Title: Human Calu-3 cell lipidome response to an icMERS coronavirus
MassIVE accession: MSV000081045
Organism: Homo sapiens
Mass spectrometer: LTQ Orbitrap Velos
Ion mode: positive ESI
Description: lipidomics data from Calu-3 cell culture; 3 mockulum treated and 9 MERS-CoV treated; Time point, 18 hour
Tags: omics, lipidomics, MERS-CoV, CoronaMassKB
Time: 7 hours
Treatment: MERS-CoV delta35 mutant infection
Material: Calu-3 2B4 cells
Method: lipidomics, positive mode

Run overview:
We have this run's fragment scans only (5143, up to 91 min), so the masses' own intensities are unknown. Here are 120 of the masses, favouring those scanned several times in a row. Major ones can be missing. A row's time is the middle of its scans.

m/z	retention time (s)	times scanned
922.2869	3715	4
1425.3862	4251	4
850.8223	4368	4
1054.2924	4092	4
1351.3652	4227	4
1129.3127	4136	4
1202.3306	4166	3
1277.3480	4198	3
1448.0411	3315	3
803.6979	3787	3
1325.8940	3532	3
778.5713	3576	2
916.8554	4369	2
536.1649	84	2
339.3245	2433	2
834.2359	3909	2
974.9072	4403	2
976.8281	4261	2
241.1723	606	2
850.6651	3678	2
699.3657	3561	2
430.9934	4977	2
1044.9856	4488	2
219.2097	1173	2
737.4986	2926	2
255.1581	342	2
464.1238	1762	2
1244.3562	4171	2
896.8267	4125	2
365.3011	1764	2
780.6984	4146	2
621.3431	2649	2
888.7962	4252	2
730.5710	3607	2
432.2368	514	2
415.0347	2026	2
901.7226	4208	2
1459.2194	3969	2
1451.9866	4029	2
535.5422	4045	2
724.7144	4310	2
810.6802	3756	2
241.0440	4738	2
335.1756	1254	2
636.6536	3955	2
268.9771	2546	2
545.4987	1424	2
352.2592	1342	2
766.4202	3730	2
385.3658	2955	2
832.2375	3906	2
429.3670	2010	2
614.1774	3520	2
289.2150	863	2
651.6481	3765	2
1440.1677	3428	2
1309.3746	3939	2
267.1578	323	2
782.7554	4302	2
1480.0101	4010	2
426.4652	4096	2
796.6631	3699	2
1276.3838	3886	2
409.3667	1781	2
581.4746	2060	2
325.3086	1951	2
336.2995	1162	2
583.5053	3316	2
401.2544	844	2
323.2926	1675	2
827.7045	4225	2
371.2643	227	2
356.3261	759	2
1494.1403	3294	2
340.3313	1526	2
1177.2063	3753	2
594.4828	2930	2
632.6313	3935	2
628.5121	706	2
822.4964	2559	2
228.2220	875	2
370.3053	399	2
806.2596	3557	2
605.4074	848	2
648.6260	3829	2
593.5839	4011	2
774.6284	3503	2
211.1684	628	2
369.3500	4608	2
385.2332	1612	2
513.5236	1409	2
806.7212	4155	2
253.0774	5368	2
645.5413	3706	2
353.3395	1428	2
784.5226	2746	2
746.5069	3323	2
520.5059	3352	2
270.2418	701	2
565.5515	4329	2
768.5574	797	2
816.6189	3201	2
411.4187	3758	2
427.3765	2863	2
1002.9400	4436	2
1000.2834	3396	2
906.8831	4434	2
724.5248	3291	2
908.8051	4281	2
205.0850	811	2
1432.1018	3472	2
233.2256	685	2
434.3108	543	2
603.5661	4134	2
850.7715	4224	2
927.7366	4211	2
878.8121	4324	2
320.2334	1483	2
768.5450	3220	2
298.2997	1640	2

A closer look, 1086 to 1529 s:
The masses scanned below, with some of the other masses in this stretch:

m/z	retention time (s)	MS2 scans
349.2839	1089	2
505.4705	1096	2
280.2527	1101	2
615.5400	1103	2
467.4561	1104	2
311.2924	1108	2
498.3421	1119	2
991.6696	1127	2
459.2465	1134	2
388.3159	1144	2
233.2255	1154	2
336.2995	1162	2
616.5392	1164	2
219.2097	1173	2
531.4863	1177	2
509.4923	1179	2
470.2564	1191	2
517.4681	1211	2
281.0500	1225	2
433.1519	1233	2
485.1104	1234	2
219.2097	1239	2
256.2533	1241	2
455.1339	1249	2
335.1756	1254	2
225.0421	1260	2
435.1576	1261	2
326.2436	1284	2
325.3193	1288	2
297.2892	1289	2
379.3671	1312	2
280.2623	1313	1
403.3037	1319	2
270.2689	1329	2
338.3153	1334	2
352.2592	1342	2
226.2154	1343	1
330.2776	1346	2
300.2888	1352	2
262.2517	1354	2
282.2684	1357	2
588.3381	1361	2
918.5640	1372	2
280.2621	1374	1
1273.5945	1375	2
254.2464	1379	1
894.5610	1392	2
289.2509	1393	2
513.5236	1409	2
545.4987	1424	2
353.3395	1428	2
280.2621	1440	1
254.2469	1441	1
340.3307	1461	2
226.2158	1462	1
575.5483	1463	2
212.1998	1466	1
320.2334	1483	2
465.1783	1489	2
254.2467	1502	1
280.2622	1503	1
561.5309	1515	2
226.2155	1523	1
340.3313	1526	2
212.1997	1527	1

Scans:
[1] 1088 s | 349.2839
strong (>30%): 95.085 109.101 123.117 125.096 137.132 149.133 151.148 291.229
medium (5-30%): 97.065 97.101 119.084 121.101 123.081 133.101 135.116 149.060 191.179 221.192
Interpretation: Composition C21H37N2O2+; not identified further. A better scan would help confirm this. Estimated probability 0.90.
Chance of each structure for C21H36N2O2 [M+H]+: 0.14 CCCCCCCC(CCC1(N=C=O)CC(C)CC(C)(C)C1)N=C=O; 0.86 other
Peak assignments: m/z 95.085 C7H11+; m/z 97.065 C6H9O+; m/z 97.101 C7H13+; m/z 109.101 C8H13+; m/z 121.101 C9H13+; m/z 123.081 C8H11O+; m/z 123.117 C9H15+; m/z 125.096 C8H13O+; m/z 133.101 C10H13+; m/z 135.116 C10H15+; m/z 137.132 C10H17+; m/z 149.060 C9H9O2+; m/z 149.133 C11H17+; m/z 151.148 C11H19+ (loss of C10H18N2O2); m/z 191.179 C14H23+ (loss of C7H14N2O2)

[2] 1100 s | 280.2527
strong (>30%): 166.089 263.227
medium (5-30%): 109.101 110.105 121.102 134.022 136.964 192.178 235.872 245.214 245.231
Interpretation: Losses from the precursor: NH3 to 263.227.

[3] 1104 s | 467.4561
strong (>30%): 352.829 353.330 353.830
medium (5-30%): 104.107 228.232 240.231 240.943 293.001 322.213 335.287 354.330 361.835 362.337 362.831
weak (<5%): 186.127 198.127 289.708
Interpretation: [M+H]+ of C29H58N2O2; a weak lead is N-[(tetradecanoylamino)methyl]tetradecanamide, CCCCCCCCCCCCCC(=O)NCNC(=O)CCCCCCCCCCCCC or something close to it.

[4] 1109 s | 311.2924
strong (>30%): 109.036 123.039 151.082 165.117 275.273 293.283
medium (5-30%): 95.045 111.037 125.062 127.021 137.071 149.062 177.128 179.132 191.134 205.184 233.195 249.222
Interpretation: Best ion formula, uncertain: C20H39O2+. Much of the strong signal is not assigned to this ion.

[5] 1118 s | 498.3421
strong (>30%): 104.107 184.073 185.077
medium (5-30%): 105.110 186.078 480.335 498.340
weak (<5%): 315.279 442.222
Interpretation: Best ion formula, uncertain: C24H51NO7P+. What was isolated is the M+2 isotope of that ion. Estimated probability 0.52.

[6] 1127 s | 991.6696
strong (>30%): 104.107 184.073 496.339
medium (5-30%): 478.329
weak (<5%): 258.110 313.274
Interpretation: Composition C48H101N2O14P2+; not identified further. Estimated probability 0.99. Likely class: Glycerophospholipids.
Peak assignments: m/z 104.107 C5H14NO+; m/z 184.073 C5H15NO4P+; m/z 478.329 C24H49NO6P+; m/z 496.339 C24H51NO7P+

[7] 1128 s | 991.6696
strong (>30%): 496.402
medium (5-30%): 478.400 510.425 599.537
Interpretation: Composition C48H101N2O14P2+; not identified further. A better scan would help confirm this. Estimated probability 0.97.
Peak assignments: m/z 478.400 C30H54O4+•; m/z 599.537 C35H71N2O5+

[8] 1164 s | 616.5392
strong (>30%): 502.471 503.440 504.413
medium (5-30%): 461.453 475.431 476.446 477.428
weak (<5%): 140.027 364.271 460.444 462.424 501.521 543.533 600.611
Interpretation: Likely inorganic or metal-containing ion. A better scan would help confirm this. Estimated probability 0.78.

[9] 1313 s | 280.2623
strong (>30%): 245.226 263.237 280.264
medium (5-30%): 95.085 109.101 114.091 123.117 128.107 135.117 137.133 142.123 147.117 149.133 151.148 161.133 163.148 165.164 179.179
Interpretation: Composition C18H34NO+; not identified further. Estimated probability 1.00.
Peak assignments: m/z 95.085 C7H11+ (loss of C11H23NO); m/z 109.101 C8H13+ (loss of C10H21NO); m/z 114.091 C6H12NO+ (loss of C12H22); m/z 123.117 C9H15+ (loss of C9H19NO); m/z 128.107 C7H14NO+ (loss of C11H20); m/z 135.117 C10H15+ (loss of C8H19NO); m/z 137.133 C10H17+ (loss of C8H17NO); m/z 142.123 C8H16NO+ (loss of C10H18); m/z 147.117 C11H15+; m/z 149.133 C11H17+ (loss of C7H17NO); m/z 151.148 C11H19+ (loss of C7H15NO); m/z 163.148 C12H19+ (loss of C6H15NO); m/z 165.164 C12H21+ (loss of C6H13NO); m/z 179.179 C13H23+ (loss of C5H11NO); m/z 245.226 C18H29+ (loss of H2O + NH3); m/z 263.237 C18H31O+ (loss of NH3); m/z 280.264 C18H34NO+ precursor

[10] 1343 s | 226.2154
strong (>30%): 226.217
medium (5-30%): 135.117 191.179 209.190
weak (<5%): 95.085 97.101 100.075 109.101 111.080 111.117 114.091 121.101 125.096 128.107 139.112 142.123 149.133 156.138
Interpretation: Composition C14H28NO+; not identified further. Estimated probability 0.92.
Peak assignments: m/z 95.085 C7H11+ (loss of C7H17NO); m/z 97.101 C7H13+ (loss of C7H15NO); m/z 100.075 C5H10NO+ (loss of C9H18); m/z 109.101 C8H13+ (loss of C6H15NO); m/z 111.080 C7H11O+ (loss of C7H17N); m/z 111.117 C8H15+ (loss of C6H13NO); m/z 114.091 C6H12NO+ (loss of C8H16); m/z 121.101 C9H13+; m/z 125.096 C8H13O+ (loss of C6H15N); m/z 128.107 C7H14NO+ (loss of C7H14); m/z 139.112 C9H15O+ (loss of C5H13N); m/z 142.123 C8H16NO+ (loss of C6H12); m/z 149.133 C11H17+; m/z 156.138 C9H18NO+ (loss of C5H10); m/z 191.179 C14H23+ (loss of H2O + NH3); m/z 209.190 C14H25O+ (loss of NH3); m/z 226.217 C14H28NO+ precursor

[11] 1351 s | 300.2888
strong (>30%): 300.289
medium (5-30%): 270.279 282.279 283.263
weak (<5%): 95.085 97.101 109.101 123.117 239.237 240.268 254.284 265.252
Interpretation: C18H38NO2+; most likely C18H37NO2 as [M+H]+. No structure assigned. Estimated probability 0.99. Likely class: Organonitrogen compounds.
Peak assignments: m/z 95.085 C7H11+; m/z 109.101 C8H13+; m/z 123.117 C9H15+; m/z 239.237 C16H31O+ (loss of C2H7NO); m/z 254.284 C17H36N+ (loss of CH2O2); m/z 265.252 C18H33O+ (loss of H2O + NH3); m/z 270.279 C17H36NO+ (loss of CH2O); m/z 282.279 C18H36NO+ (loss of H2O); m/z 283.263 C18H35O2+ (loss of NH3); m/z 300.289 C18H38NO2+ precursor

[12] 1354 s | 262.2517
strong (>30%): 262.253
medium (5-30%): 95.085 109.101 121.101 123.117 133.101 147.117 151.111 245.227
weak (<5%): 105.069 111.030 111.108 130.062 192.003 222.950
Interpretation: Composition C18H32N+; not identified further. Estimated probability 0.99.
Peak assignments: m/z 95.085 C7H11+ (loss of C11H21N); m/z 105.069 C8H9+ (loss of C10H23N); m/z 109.101 C8H13+ (loss of C10H19N); m/z 121.101 C9H13+ (loss of C9H19N); m/z 123.117 C9H15+ (loss of C9H17N); m/z 133.101 C10H13+ (loss of C8H19N); m/z 147.117 C11H15+ (loss of C7H17N); m/z 245.227 C18H29+ (loss of NH3); m/z 262.253 C18H32N+ precursor

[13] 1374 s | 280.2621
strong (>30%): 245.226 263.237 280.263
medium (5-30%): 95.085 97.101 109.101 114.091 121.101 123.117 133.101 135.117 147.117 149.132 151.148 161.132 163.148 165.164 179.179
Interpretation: Composition C18H34NO+; not identified further. Estimated probability 1.00. Likely class: Fatty Acyls.
Peak assignments: m/z 95.085 C7H11+ (loss of C11H23NO); m/z 97.101 C7H13+ (loss of C11H21NO); m/z 109.101 C8H13+ (loss of C10H21NO); m/z 114.091 C6H12NO+ (loss of C12H22); m/z 121.101 C9H13+ (loss of C9H21NO); m/z 123.117 C9H15+ (loss of C9H19NO); m/z 133.101 C10H13+; m/z 135.117 C10H15+ (loss of C8H19NO); m/z 147.117 C11H15+; m/z 149.132 C11H17+ (loss of C7H17NO); m/z 151.148 C11H19+ (loss of C7H15NO); m/z 163.148 C12H19+ (loss of C6H15NO); m/z 165.164 C12H21+ (loss of C6H13NO); m/z 179.179 C13H23+ (loss of C5H11NO); m/z 245.226 C18H29+ (loss of H2O + NH3); m/z 263.237 C18H31O+ (loss of NH3); m/z 280.263 C18H34NO+ precursor

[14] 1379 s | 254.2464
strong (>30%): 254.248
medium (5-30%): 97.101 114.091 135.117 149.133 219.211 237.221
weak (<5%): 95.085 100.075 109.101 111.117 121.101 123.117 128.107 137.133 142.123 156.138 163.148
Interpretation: C16H32NO+; most likely C16H31NO as [M+H]+. No structure assigned. Estimated probability 0.91.
Peak assignments: m/z 95.085 C7H11+ (loss of C9H21NO); m/z 97.101 C7H13+ (loss of C9H19NO); m/z 100.075 C5H10NO+ (loss of C11H22); m/z 109.101 C8H13+ (loss of C8H19NO); m/z 111.117 C8H15+ (loss of C8H17NO); m/z 114.091 C6H12NO+ (loss of C10H20); m/z 121.101 C9H13+; m/z 123.117 C9H15+ (loss of C7H17NO); m/z 128.107 C7H14NO+ (loss of C9H18); m/z 135.117 C10H15+; m/z 137.133 C10H17+ (loss of C6H15NO); m/z 142.123 C8H16NO+ (loss of C8H16); m/z 156.138 C9H18NO+ (loss of C7H14); m/z 219.211 C16H27+ (loss of H2O + NH3); m/z 237.221 C16H29O+ (loss of NH3); m/z 254.248 C16H32NO+ precursor

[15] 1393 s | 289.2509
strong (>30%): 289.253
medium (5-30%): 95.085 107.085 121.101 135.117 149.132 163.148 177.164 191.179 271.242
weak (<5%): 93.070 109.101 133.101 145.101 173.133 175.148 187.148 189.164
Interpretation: C20H33O+; most likely C20H32O as [M+H]+. No structure assigned. Estimated probability 0.79.
Peak assignments: m/z 93.070 C7H9+ (loss of C13H24O); m/z 95.085 C7H11+ (loss of C13H22O); m/z 107.085 C8H11+ (loss of C12H22O); m/z 109.101 C8H13+ (loss of C12H20O); m/z 121.101 C9H13+ (loss of C11H20O); m/z 133.101 C10H13+ (loss of C10H20O); m/z 135.117 C10H15+ (loss of C10H18O); m/z 145.101 C11H13+ (loss of C9H20O); m/z 149.132 C11H17+ (loss of C9H16O); m/z 163.148 C12H19+ (loss of C8H14O); m/z 173.133 C13H17+ (loss of C7H16O); m/z 175.148 C13H19+ (loss of C7H14O); m/z 177.164 C13H21+ (loss of C7H12O); m/z 187.148 C14H19+ (loss of C6H14O); m/z 189.164 C14H21+ (loss of C6H12O); m/z 191.179 C14H23+ (loss of C6H10O); m/z 271.242 C20H31+ (loss of H2O); m/z 289.253 C20H33O+ precursor

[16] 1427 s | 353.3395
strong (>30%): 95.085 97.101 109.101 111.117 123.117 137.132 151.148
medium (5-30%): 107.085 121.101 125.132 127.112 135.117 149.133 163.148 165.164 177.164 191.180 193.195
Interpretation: C23H45O2+; most likely C23H44O2 as [M+H]+. No structure assigned. Estimated probability 0.93.
Peak assignments: m/z 95.085 C7H11+; m/z 97.101 C7H13+; m/z 107.085 C8H11+; m/z 109.101 C8H13+; m/z 111.117 C8H15+; m/z 121.101 C9H13+; m/z 123.117 C9H15+; m/z 125.132 C9H17+; m/z 127.112 C8H15O+; m/z 135.117 C10H15+; m/z 137.132 C10H17+; m/z 149.133 C11H17+; m/z 151.148 C11H19+; m/z 163.148 C12H19+; m/z 165.164 C12H21+ (loss of C11H24O2); m/z 177.164 C13H21+; m/z 191.180 C14H23+; m/z 193.195 C14H25+ (loss of C9H20O2)

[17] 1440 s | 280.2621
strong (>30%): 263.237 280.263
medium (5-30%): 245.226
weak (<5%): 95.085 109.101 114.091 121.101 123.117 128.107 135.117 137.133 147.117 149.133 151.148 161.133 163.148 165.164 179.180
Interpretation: Composition C18H34NO+; not identified further. Estimated probability 1.00. Likely class: Fatty Acyls.
Peak assignments: m/z 95.085 C7H11+ (loss of C11H23NO); m/z 109.101 C8H13+ (loss of C10H21NO); m/z 114.091 C6H12NO+ (loss of C12H22); m/z 121.101 C9H13+ (loss of C9H21NO); m/z 123.117 C9H15+ (loss of C9H19NO); m/z 128.107 C7H14NO+ (loss of C11H20); m/z 135.117 C10H15+ (loss of C8H19NO); m/z 137.133 C10H17+ (loss of C8H17NO); m/z 147.117 C11H15+; m/z 149.133 C11H17+ (loss of C7H17NO); m/z 151.148 C11H19+ (loss of C7H15NO); m/z 163.148 C12H19+ (loss of C6H15NO); m/z 165.164 C12H21+ (loss of C6H13NO); m/z 179.180 C13H23+ (loss of C5H11NO); m/z 245.226 C18H29+ (loss of H2O + NH3); m/z 263.237 C18H31O+ (loss of NH3); m/z 280.263 C18H34NO+ precursor

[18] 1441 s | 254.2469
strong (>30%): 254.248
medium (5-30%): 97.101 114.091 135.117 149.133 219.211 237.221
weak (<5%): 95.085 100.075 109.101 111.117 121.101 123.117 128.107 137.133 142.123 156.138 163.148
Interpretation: Tentatively the lipid FA 16:1 amide (C16H31NO, [M+H]+). Estimated probability 0.56.
Peak assignments: m/z 95.085 C7H11+ (loss of C9H21NO); m/z 97.101 C7H13+ (loss of C9H19NO); m/z 100.075 C5H10NO+ (loss of C11H22); m/z 109.101 C8H13+ (loss of C8H19NO); m/z 111.117 C8H15+ (loss of C8H17NO); m/z 114.091 C6H12NO+ (loss of C10H20); m/z 121.101 C9H13+; m/z 123.117 C9H15+ (loss of C7H17NO); m/z 128.107 C7H14NO+ (loss of C9H18); m/z 135.117 C10H15+; m/z 137.133 C10H17+ (loss of C6H15NO); m/z 142.123 C8H16NO+ (loss of C8H16); m/z 156.138 C9H18NO+ (loss of C7H14); m/z 219.211 C16H27+ (loss of H2O + NH3); m/z 237.221 C16H29O+ (loss of NH3); m/z 254.248 C16H32NO+ precursor

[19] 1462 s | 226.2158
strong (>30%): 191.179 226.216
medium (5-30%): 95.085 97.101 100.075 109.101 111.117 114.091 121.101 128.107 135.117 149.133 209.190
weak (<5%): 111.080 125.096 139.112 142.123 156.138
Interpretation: Composition C14H28NO+; not identified further. Estimated probability 0.92. Likely class: Fatty Acyls.
Peak assignments: m/z 95.085 C7H11+ (loss of C7H17NO); m/z 97.101 C7H13+ (loss of C7H15NO); m/z 100.075 C5H10NO+ (loss of C9H18); m/z 109.101 C8H13+ (loss of C6H15NO); m/z 111.080 C7H11O+ (loss of C7H17N); m/z 111.117 C8H15+ (loss of C6H13NO); m/z 114.091 C6H12NO+ (loss of C8H16); m/z 121.101 C9H13+; m/z 125.096 C8H13O+ (loss of C6H15N); m/z 128.107 C7H14NO+ (loss of C7H14); m/z 139.112 C9H15O+ (loss of C5H13N); m/z 142.123 C8H16NO+ (loss of C6H12); m/z 149.133 C11H17+; m/z 156.138 C9H18NO+ (loss of C5H10); m/z 191.179 C14H23+ (loss of H2O + NH3); m/z 209.190 C14H25O+ (loss of NH3); m/z 226.216 C14H28NO+ precursor

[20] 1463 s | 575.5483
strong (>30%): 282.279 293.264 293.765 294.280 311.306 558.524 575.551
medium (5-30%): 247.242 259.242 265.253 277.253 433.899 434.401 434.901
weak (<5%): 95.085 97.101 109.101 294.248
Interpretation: C37H71N2O2+; most likely C37H70N2O2 as [M+H]+. No structure assigned. Estimated probability 0.93.
Chance of each structure for C37H70N2O2 [M+H]+: 0.09 CCCCCCCCC=CCCCCCCCC(=O)NCC(CCCCCCC=CCCCCCCCC)C(N)=O (in silico); 0.09 N-[[[(E)-octadec-9-enoyl]amino]methyl]octadec-9-enamide, CCCCCCCCC=CCCCCCCCC(=O)NCNC(=O)CCCCCCCC=CCCCCCCCC; 0.08 19-[[(Z)-octadec-9-enoyl]amino]nonadec-9-enamide, CCCCCCCCC=CCCCCCCCC(=O)NCCCCCCCCCC=CCCCCCCCC(N)=O; 0.74 other
Peak assignments: m/z 247.242 C18H31+; m/z 259.242 C19H31+; m/z 265.253 C18H33O+; m/z 277.253 C19H33O+; m/z 282.279 C18H36NO+; m/z 294.280 C19H36NO+; m/z 311.306 C19H39N2O+; m/z 434.401 C28H52NO2+ (loss of C9H19N); m/z 558.524 C37H68NO2+ (loss of NH3); m/z 575.551 C37H71N2O2+ precursor

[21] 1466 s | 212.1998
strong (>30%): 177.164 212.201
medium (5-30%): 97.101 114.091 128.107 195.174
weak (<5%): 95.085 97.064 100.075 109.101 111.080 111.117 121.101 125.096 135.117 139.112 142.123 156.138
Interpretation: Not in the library, but it fragments like delta-Tridecalactone (CCCCCCCCC1CCCC(=O)O1) offset by -0.9840 = +HN -O. That gives C13H25NO ([M+H]+). Likely change: O replaced by NH (such as acid to amide). Treat the relationship as a lead only.
Peak assignments: m/z 95.085 C7H11+ (loss of C6H15NO); m/z 97.101 C7H13+ (loss of C6H13NO); m/z 100.075 C5H10NO+ (loss of C8H16); m/z 109.101 C8H13+ (loss of C5H13NO); m/z 111.117 C8H15+ (loss of C5H11NO); m/z 114.091 C6H12NO+ (loss of C7H14); m/z 125.096 C8H13O+ (loss of C5H13N); m/z 128.107 C7H14NO+ (loss of C6H12); m/z 135.117 C10H15+; m/z 139.112 C9H15O+ (loss of C4H11N); m/z 142.123 C8H16NO+ (loss of C5H10); m/z 156.138 C9H18NO+ (loss of C4H8); m/z 177.164 C13H21+ (loss of H2O + NH3); m/z 195.174 C13H23O+ (loss of NH3); m/z 212.201 C13H26NO+ precursor

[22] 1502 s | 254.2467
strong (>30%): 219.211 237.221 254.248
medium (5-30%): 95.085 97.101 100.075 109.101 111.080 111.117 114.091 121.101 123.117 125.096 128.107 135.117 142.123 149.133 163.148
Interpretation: C16H32NO+; most likely C16H31NO as [M+H]+. No structure assigned. Estimated probability 0.91. Likely class: Fatty Acyls.
Peak assignments: m/z 95.085 C7H11+ (loss of C9H21NO); m/z 97.101 C7H13+ (loss of C9H19NO); m/z 100.075 C5H10NO+ (loss of C11H22); m/z 109.101 C8H13+ (loss of C8H19NO); m/z 111.080 C7H11O+ (loss of C9H21N); m/z 111.117 C8H15+ (loss of C8H17NO); m/z 114.091 C6H12NO+ (loss of C10H20); m/z 121.101 C9H13+; m/z 123.117 C9H15+ (loss of C7H17NO); m/z 125.096 C8H13O+ (loss of C8H19N); m/z 128.107 C7H14NO+ (loss of C9H18); m/z 135.117 C10H15+; m/z 142.123 C8H16NO+ (loss of C8H16); m/z 219.211 C16H27+ (loss of H2O + NH3); m/z 237.221 C16H29O+ (loss of NH3); m/z 254.248 C16H32NO+ precursor

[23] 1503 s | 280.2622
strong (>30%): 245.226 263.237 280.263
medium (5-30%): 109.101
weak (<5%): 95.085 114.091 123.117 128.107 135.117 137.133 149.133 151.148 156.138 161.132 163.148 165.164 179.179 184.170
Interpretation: Composition C18H34NO+; not identified further. Estimated probability 1.00. Likely class: Fatty Acyls.
Peak assignments: m/z 95.085 C7H11+ (loss of C11H23NO); m/z 109.101 C8H13+ (loss of C10H21NO); m/z 114.091 C6H12NO+ (loss of C12H22); m/z 123.117 C9H15+ (loss of C9H19NO); m/z 128.107 C7H14NO+ (loss of C11H20); m/z 135.117 C10H15+ (loss of C8H19NO); m/z 137.133 C10H17+ (loss of C8H17NO); m/z 149.133 C11H17+ (loss of C7H17NO); m/z 151.148 C11H19+ (loss of C7H15NO); m/z 156.138 C9H18NO+ (loss of C9H16); m/z 163.148 C12H19+ (loss of C6H15NO); m/z 165.164 C12H21+ (loss of C6H13NO); m/z 179.179 C13H23+ (loss of C5H11NO); m/z 184.170 C11H22NO+ (loss of C7H12); m/z 245.226 C18H29+ (loss of H2O + NH3); m/z 263.237 C18H31O+ (loss of NH3); m/z 280.263 C18H34NO+ precursor

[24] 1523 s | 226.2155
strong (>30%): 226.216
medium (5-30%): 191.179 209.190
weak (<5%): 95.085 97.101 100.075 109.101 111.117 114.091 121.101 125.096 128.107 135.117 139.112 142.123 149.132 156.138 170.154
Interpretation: Composition C14H28NO+; not identified further. Estimated probability 0.92.
Peak assignments: m/z 95.085 C7H11+ (loss of C7H17NO); m/z 97.101 C7H13+ (loss of C7H15NO); m/z 100.075 C5H10NO+ (loss of C9H18); m/z 109.101 C8H13+ (loss of C6H15NO); m/z 111.117 C8H15+ (loss of C6H13NO); m/z 114.091 C6H12NO+ (loss of C8H16); m/z 121.101 C9H13+; m/z 125.096 C8H13O+ (loss of C6H15N); m/z 128.107 C7H14NO+ (loss of C7H14); m/z 139.112 C9H15O+ (loss of C5H13N); m/z 142.123 C8H16NO+ (loss of C6H12); m/z 149.132 C11H17+; m/z 156.138 C9H18NO+ (loss of C5H10); m/z 170.154 C10H20NO+ (loss of C4H8); m/z 191.179 C14H23+ (loss of H2O + NH3); m/z 209.190 C14H25O+ (loss of NH3); m/z 226.216 C14H28NO+ precursor

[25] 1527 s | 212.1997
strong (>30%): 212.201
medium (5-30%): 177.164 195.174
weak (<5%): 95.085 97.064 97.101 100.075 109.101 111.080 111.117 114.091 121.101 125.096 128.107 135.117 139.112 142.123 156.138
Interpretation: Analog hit: delta-Tridecalactone | CCCCCCCCC1CCCC(=O)O1 | [M+H]+ | delta -0.9840 | +HN -O. Likely C13H25NO, observed as [M+H]+. Reads as O replaced by NH (such as acid to amide). The link is tentative.
Peak assignments: m/z 95.085 C7H11+ (loss of C6H15NO); m/z 97.101 C7H13+ (loss of C6H13NO); m/z 100.075 C5H10NO+ (loss of C8H16); m/z 109.101 C8H13+ (loss of C5H13NO); m/z 111.117 C8H15+ (loss of C5H11NO); m/z 114.091 C6H12NO+ (loss of C7H14); m/z 125.096 C8H13O+ (loss of C5H13N); m/z 128.107 C7H14NO+ (loss of C6H12); m/z 135.117 C10H15+; m/z 139.112 C9H15O+ (loss of C4H11N); m/z 142.123 C8H16NO+ (loss of C5H10); m/z 156.138 C9H18NO+ (loss of C4H8); m/z 177.164 C13H21+ (loss of H2O + NH3); m/z 195.174 C13H23O+ (loss of NH3); m/z 212.201 C13H26NO+ precursor

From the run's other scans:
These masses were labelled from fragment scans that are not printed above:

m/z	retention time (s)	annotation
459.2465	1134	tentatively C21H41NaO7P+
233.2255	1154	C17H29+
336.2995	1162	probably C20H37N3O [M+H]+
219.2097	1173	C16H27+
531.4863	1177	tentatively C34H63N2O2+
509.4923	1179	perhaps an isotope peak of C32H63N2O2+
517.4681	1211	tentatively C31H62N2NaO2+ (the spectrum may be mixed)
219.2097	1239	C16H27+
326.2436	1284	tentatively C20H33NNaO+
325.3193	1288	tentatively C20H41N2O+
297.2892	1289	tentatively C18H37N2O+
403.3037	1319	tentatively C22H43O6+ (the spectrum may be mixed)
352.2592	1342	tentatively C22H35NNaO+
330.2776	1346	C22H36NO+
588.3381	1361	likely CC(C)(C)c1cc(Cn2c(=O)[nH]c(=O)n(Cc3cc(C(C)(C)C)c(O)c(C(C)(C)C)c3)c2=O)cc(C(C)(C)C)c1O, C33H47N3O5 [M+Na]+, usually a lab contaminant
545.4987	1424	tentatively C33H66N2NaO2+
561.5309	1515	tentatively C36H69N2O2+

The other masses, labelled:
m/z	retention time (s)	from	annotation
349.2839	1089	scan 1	probably C21H37N2O2+
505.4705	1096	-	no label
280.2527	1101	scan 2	no label
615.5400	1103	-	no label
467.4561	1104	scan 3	tentatively N-[(tetradecanoylamino)methyl]tetradecanamide or an isomer, C29H58N2O2 [M+H]+
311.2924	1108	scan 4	tentatively C20H39O2+ (the spectrum may be mixed)
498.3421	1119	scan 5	perhaps an isotope peak of C24H51NO7P+
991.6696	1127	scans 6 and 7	C48H101N2O14P2+
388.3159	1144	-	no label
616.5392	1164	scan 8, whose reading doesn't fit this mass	no label
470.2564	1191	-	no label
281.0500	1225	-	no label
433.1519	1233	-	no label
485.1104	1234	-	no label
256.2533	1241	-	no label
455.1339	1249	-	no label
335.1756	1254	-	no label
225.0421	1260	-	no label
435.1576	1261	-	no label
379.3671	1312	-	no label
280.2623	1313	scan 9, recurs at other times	C18H34NO+ (perhaps background, or a peak's tail)
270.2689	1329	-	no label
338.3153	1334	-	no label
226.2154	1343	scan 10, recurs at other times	C14H28NO+ (perhaps background, or a peak's tail)
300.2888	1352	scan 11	probably C18H37NO2 [M+H]+
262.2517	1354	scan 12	C18H32N+
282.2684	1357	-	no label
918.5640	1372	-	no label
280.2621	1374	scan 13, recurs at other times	C18H34NO+ (perhaps background, or a peak's tail)
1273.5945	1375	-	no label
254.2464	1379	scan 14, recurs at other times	probably C16H31NO [M+H]+ (perhaps background, or a peak's tail)
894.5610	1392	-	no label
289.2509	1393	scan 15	probably C20H32O [M+H]+
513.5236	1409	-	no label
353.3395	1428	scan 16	probably C23H44O2 [M+H]+
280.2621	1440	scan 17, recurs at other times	C18H34NO+ (perhaps background, or a peak's tail)
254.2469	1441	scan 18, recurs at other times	tentatively FA 16:1 amide, C16H31NO [M+H]+ (perhaps background, or a peak's tail)
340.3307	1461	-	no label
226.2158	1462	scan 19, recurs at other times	C14H28NO+ (perhaps background, or a peak's tail)
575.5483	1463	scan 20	probably C37H70N2O2 [M+H]+
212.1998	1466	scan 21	probably C13H25NO [M+H]+
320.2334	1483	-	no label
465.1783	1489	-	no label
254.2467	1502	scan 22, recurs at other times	probably C16H31NO [M+H]+ (perhaps background, or a peak's tail)
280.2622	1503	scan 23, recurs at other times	C18H34NO+ (perhaps background, or a peak's tail)
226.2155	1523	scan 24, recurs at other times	C14H28NO+ (perhaps background, or a peak's tail)
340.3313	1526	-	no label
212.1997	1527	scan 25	probably C13H25NO [M+H]+